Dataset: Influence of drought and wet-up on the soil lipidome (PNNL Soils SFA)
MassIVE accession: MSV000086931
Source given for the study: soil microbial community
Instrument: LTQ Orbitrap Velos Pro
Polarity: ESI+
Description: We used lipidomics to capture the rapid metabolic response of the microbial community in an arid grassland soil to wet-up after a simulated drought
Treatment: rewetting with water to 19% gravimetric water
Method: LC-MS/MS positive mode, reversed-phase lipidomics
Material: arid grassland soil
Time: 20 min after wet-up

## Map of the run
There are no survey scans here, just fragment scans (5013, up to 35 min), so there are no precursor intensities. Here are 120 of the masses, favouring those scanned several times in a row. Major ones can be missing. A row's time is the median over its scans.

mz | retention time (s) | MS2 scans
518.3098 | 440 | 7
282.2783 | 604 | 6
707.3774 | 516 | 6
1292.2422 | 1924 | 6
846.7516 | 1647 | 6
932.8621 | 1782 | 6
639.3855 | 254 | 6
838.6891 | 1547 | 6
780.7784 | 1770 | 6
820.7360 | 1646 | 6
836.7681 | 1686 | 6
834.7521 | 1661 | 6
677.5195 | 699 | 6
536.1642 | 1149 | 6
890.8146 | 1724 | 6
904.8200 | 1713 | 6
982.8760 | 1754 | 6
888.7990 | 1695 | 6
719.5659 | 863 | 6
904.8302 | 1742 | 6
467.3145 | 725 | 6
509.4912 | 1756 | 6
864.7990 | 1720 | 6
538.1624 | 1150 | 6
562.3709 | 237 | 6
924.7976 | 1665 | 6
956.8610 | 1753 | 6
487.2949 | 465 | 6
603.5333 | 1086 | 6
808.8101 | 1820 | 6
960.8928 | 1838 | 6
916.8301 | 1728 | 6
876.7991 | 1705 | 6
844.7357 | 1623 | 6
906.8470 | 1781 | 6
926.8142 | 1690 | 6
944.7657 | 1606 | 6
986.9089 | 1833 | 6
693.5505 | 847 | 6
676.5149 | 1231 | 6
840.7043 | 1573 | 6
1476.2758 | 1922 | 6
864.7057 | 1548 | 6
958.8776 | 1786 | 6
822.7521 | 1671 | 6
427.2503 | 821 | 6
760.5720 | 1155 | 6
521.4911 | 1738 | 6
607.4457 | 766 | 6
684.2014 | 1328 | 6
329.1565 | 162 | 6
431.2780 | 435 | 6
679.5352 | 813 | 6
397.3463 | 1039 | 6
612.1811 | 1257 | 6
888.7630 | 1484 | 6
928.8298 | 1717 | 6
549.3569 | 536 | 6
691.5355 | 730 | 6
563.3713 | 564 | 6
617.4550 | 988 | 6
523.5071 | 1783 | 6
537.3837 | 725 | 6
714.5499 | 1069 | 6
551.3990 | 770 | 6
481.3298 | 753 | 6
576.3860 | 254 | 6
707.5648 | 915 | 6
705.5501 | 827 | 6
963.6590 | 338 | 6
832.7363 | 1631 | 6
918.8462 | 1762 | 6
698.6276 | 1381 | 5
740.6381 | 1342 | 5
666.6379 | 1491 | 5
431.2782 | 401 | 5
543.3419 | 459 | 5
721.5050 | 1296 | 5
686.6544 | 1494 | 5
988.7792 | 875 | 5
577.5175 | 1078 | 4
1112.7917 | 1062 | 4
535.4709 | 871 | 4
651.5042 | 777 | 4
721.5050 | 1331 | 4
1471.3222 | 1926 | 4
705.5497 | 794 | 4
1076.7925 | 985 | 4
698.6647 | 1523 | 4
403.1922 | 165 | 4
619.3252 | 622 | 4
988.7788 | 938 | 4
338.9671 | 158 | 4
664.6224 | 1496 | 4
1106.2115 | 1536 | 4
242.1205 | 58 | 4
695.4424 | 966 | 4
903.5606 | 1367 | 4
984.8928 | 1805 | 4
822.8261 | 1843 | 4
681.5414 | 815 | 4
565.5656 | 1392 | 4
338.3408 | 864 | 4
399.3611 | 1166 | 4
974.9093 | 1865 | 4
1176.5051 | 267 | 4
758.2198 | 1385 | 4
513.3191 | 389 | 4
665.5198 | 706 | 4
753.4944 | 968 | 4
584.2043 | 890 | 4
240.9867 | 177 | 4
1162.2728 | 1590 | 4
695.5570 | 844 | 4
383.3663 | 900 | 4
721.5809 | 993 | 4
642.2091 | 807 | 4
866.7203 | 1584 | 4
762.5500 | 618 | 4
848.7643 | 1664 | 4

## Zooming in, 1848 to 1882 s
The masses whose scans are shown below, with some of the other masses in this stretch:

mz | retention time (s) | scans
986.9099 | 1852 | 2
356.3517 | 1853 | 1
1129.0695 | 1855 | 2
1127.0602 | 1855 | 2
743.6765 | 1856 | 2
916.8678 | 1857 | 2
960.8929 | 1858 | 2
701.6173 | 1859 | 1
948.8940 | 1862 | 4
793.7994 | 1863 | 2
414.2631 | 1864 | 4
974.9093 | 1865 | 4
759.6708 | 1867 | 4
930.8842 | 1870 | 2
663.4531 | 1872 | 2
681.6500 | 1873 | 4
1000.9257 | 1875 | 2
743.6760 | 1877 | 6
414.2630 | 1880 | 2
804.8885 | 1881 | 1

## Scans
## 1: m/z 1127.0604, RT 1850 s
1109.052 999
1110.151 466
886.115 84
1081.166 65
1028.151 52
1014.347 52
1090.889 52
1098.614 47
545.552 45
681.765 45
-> Ion formula probably C73H140NO6+. This scan alone may not settle the call.
Peaks:
1109.052 = C73H138NO5+ (H2O lost)

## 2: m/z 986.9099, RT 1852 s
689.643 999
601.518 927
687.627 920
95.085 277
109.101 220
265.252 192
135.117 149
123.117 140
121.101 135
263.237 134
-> triacylglycerol; TG 60:3; C63H116O6; [M+NH4]+.
Peaks:
689.643 = C45H85O4+
687.627 = C45H83O4+
601.518 = C39H69O4+
265.252 = C18H33O+
263.237 = C18H31O+
135.117 = C10H15+
123.117 = C9H15+
121.101 = C9H13+
109.101 = C8H13+
95.085 = C7H11+

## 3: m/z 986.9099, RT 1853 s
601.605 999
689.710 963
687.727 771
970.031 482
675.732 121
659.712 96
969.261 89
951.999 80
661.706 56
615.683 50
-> Ion formula probably C63H120NO6+.

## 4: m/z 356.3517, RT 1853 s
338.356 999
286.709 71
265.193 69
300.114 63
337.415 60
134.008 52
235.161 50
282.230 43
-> The ion is C22H46NO2+.

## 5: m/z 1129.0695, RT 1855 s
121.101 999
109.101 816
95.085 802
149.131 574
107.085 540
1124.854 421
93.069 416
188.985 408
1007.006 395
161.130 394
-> Ion formula probably C73H140NO6+. The selected precursor is its M+2 isotope peak.

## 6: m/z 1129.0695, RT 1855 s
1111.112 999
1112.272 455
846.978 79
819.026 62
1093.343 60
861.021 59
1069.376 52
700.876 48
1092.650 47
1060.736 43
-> Ion formula probably C73H140NO6+. The selected precursor is its M+2 isotope peak.

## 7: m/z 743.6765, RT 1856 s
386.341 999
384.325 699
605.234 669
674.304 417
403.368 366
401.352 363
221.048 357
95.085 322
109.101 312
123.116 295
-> Ion formula probably C49H88N2NaO+. This scan alone may not settle the call.
Peaks:
403.368 = C26H47N2O+
401.352 = C26H45N2O+
386.341 = C26H44NO+
384.325 = C26H42NO+
123.116 = C9H15+
109.101 = C8H13+
95.085 = C7H11+

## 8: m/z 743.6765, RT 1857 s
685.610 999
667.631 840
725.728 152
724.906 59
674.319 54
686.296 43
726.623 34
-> Ion formula probably C49H88N2NaO+. This scan alone may not settle the call.
Peaks:
685.610 = C46H80NNaO+•

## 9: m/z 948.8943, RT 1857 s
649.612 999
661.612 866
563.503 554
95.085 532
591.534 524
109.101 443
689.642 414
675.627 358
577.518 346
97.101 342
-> Lipid: TG 57:1 (C60H114O6, [M+NH4]+).
Peaks:
689.642 = C45H85O4+
675.627 = C44H83O4+
661.612 = C43H81O4+
649.612 = C42H81O4+
591.534 = C38H71O4+
577.518 = C37H69O4+
563.503 = C36H67O4+
109.101 = C8H13+
97.101 = C7H13+
95.085 = C7H11+

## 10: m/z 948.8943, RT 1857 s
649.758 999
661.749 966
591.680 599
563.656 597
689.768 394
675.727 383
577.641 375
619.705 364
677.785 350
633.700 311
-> Ion formula probably C60H118NO6+.

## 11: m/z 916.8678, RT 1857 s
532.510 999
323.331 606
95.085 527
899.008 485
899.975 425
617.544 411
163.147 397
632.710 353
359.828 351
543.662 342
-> The ion is C59H114NO5+. This scan alone may not settle the call.

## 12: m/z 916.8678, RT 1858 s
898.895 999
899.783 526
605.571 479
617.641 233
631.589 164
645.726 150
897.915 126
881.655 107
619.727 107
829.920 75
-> Ion formula probably C59H114NO5+. This scan alone may not settle the call.

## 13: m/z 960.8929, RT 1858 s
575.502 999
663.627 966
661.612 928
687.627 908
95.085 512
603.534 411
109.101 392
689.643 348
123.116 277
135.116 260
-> Lipid: TG 58:2 (C61H114O6, [M+NH4]+).
Peaks:
689.643 = C45H85O4+
687.627 = C45H83O4+
663.627 = C43H83O4+
661.612 = C43H81O4+
603.534 = C39H71O4+
575.502 = C37H67O4+
135.116 = C10H15+
123.116 = C9H15+
109.101 = C8H13+
95.085 = C7H11+

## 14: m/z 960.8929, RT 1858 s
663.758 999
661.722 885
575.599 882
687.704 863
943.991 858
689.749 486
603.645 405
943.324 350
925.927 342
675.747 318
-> Ion formula probably C61H118NO6+.

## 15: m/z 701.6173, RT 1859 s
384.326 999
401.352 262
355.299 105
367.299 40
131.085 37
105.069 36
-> [M+H]+ of C44H80N2O4; a weak lead is CCCCCCC(O)CCCCCCCCCCC(=O)NCc1cccc(CNC(=O)CCCCCCCCCCC(O)CCCCCC)c1 or something close to it. Likely class: Fatty Acyls.
Peaks:
401.352 = C26H45N2O+
384.326 = C26H42NO+
367.299 = C26H39O+
355.299 = C25H39O+

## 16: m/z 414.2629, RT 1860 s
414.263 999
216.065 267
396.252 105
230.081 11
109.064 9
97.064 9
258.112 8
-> C25H36NO4+; most likely C25H35NO4 as [M+H]+. No structure assigned.
Ranked candidates for C25H35NO4 [M+H]+:
CCC(C)CC(C)CCC1CCCC(c2c(O)c(-c3ccc(O)cc3)c[nH]c2=O)O1 0.21
CCC(C)CC(C)CCC1CCCC(c2c(O)c(-c3ccccc3)cn(O)c2=O)O1 (in silico) 0.04
none of these 0.75
Peaks:
414.263 = C25H36NO4+ (precursor)
396.252 = C25H34NO3+ (H2O lost)
230.081 = C13H12NO3+ (C12H24O lost)
216.065 = C12H10NO3+ (C13H26O lost)

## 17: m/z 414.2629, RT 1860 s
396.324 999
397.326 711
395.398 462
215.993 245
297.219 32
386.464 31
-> The ion is C25H36NO4+. This scan alone may not settle the call. Some main peaks are unassigned, so the spectrum may be mixed.

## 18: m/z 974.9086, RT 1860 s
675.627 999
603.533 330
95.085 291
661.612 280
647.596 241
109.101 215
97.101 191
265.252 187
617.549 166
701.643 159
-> Level 3: TG 59:2 | C62H116O6 | [M+NH4]+.
Peaks:
701.643 = C46H85O4+
675.627 = C44H83O4+
661.612 = C43H81O4+
647.596 = C42H79O4+
617.549 = C40H73O4+
603.533 = C39H71O4+
265.252 = C18H33O+
109.101 = C8H13+
97.101 = C7H13+
95.085 = C7H11+

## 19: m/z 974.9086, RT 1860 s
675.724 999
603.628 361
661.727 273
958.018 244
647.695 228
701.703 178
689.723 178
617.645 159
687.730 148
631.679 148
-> Ion formula probably C62H120NO6+. Likely class: Glycerolipids.

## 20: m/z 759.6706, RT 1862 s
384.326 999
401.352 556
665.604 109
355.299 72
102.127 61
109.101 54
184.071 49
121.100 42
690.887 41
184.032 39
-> By mass alone: 109.101 C8H13+, 102.127 C6H16N+.

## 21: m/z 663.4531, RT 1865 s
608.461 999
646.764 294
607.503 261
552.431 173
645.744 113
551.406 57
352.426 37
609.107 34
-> Ion formula probably C42H64O4P+. This scan alone may not settle the call. Some main peaks are unassigned, so the spectrum may be mixed.

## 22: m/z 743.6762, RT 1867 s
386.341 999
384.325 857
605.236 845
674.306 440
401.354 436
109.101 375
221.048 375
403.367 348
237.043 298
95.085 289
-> Ion formula probably C49H88N2NaO+. This scan alone may not settle the call.
Peaks:
386.341 = C26H44NO+
384.325 = C26H42NO+
109.101 = C8H13+
95.085 = C7H11+

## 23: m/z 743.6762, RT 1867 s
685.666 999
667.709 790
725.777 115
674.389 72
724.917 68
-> The ion is C49H88N2NaO+. This scan alone may not settle the call.

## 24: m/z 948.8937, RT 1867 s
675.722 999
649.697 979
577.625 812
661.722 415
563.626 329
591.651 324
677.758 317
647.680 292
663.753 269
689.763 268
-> The ion is C60H118NO6+.

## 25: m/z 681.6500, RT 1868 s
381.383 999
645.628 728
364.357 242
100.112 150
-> [M+H]+ of C42H84N2O4; a weak lead is CCCCCCC(O)CCCCCCCCCCC(=O)NCCCCCCNC(=O)CCCCCCCCCCC(O)CCCCCC or something close to it. Likely class: Fatty Acyls.
Peaks:
645.628 = C42H81N2O2+ (2 H2O lost)
381.383 = C24H49N2O+
364.357 = C24H46NO+
100.112 = C6H14N+

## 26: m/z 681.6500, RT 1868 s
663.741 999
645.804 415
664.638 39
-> The ion is C42H85N2O4+. This scan alone may not settle the call. Some main peaks are unassigned, so the spectrum may be mixed.

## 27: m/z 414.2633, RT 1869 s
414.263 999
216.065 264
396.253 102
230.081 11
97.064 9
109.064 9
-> C25H36NO4+; most likely C25H35NO4 as [M+H]+. No structure assigned.
Ranked candidates for C25H35NO4 [M+H]+:
CCC(C)CC(C)CCC1CCCC(c2c(O)c(-c3ccc(O)cc3)c[nH]c2=O)O1 0.21
CCC(C)CC(C)CCC1CCCC(c2c(O)c(-c3ccccc3)cn(O)c2=O)O1 (in silico) 0.04
none of these 0.75
Peaks:
414.263 = C25H36NO4+ (precursor)
396.253 = C25H34NO3+ (H2O lost)
230.081 = C13H12NO3+ (C12H24O lost)
216.065 = C12H10NO3+ (C13H26O lost)

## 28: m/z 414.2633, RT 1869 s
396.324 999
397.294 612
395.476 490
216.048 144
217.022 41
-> The ion is C25H36NO4+. This scan alone may not settle the call. Some main peaks are unassigned, so the spectrum may be mixed.

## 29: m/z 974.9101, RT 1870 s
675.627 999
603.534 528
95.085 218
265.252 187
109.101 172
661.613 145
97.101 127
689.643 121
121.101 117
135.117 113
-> triacylglycerol; TG 59:2; C62H116O6; [M+NH4]+.
Peaks:
689.643 = C45H85O4+
675.627 = C44H83O4+
661.613 = C43H81O4+
603.534 = C39H71O4+
265.252 = C18H33O+
135.117 = C10H15+
121.101 = C9H13+
109.101 = C8H13+
97.101 = C7H13+
95.085 = C7H11+

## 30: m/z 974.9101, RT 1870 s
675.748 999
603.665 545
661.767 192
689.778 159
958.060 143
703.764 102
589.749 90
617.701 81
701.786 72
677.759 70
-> Ion formula probably C62H120NO6+.

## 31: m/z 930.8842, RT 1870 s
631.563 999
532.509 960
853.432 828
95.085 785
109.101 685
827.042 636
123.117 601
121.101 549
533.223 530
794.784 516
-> Ion formula probably C60H116NO5+. This ion alone may not settle the call.

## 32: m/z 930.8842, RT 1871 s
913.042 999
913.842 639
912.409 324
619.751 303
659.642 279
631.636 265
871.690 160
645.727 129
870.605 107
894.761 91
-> Ion formula probably C60H116NO5+. This ion alone may not settle the call.

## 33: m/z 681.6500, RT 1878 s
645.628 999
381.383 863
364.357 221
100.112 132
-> [M+H]+ of C42H84N2O4; a weak lead is CCCCCCC(O)CCCCCCCCCCC(=O)NCCCCCCNC(=O)CCCCCCCCCCC(O)CCCCCC or something close to it. Likely class: Fatty Acyls.
Peaks:
645.628 = C42H81N2O2+ (2 H2O lost)
381.383 = C24H49N2O+
364.357 = C24H46NO+
100.112 = C6H14N+

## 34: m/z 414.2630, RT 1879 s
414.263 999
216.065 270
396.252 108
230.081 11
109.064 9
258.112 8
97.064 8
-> C25H36NO4+; most likely C25H35NO4 as [M+H]+. No structure assigned.
Ranked candidates for C25H35NO4 [M+H]+:
CCC(C)CC(C)CCC1CCCC(c2c(O)c(-c3ccc(O)cc3)c[nH]c2=O)O1 0.21
CCC(C)CC(C)CCC1CCCC(c2c(O)c(-c3ccccc3)cn(O)c2=O)O1 (in silico) 0.04
none of these 0.75
Peaks:
414.263 = C25H36NO4+ (precursor)
396.252 = C25H34NO3+ (H2O lost)
230.081 = C13H12NO3+ (C12H24O lost)
216.065 = C12H10NO3+ (C13H26O lost)

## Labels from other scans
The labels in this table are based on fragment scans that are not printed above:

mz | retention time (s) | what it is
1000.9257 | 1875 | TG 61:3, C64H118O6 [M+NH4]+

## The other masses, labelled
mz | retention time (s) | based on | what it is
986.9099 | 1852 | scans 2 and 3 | TG 60:3, C63H116O6 [M+NH4]+
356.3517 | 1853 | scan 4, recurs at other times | probably C22H46NO2+ (perhaps background, or a peak's tail)
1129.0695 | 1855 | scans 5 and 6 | perhaps an isotope peak of C73H140NO6+
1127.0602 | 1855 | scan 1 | tentatively C73H140NO6+
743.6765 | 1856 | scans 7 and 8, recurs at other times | tentatively C49H88N2NaO+ (perhaps background, or a peak's tail)
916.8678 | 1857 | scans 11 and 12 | probably C59H114NO5+
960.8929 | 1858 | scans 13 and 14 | TG 58:2, C61H114O6 [M+NH4]+
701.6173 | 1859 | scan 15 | tentatively CCCCCCC(O)CCCCCCCCCCC(=O)NCc1cccc(CNC(=O)CCCCCCCCCCC(O)CCCCCC)c1 or an isomer, C44H80N2O4 [M+H]+, usually a lab contaminant
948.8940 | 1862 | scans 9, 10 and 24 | TG 57:1, C60H114O6 [M+NH4]+
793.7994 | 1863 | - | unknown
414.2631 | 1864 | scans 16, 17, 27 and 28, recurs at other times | probably C25H35NO4 [M+H]+ (perhaps background, or a peak's tail)
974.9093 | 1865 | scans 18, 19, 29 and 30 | TG 59:2, C62H116O6 [M+NH4]+
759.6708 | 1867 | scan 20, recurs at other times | unknown (perhaps background, or a peak's tail)
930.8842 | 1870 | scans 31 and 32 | tentatively C60H116NO5+
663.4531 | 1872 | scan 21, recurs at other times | tentatively C42H64O4P+ (the spectrum may be mixed) (perhaps background, or a peak's tail)
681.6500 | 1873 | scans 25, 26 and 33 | tentatively CCCCCCC(O)CCCCCCCCCCC(=O)NCCCCCCNC(=O)CCCCCCCCCCC(O)CCCCCC or an isomer, C42H84N2O4 [M+H]+, usually a lab contaminant
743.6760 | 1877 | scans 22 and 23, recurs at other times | tentatively C49H88N2NaO+ (perhaps background, or a peak's tail)
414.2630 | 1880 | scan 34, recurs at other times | probably C25H35NO4 [M+H]+ (perhaps background, or a peak's tail)
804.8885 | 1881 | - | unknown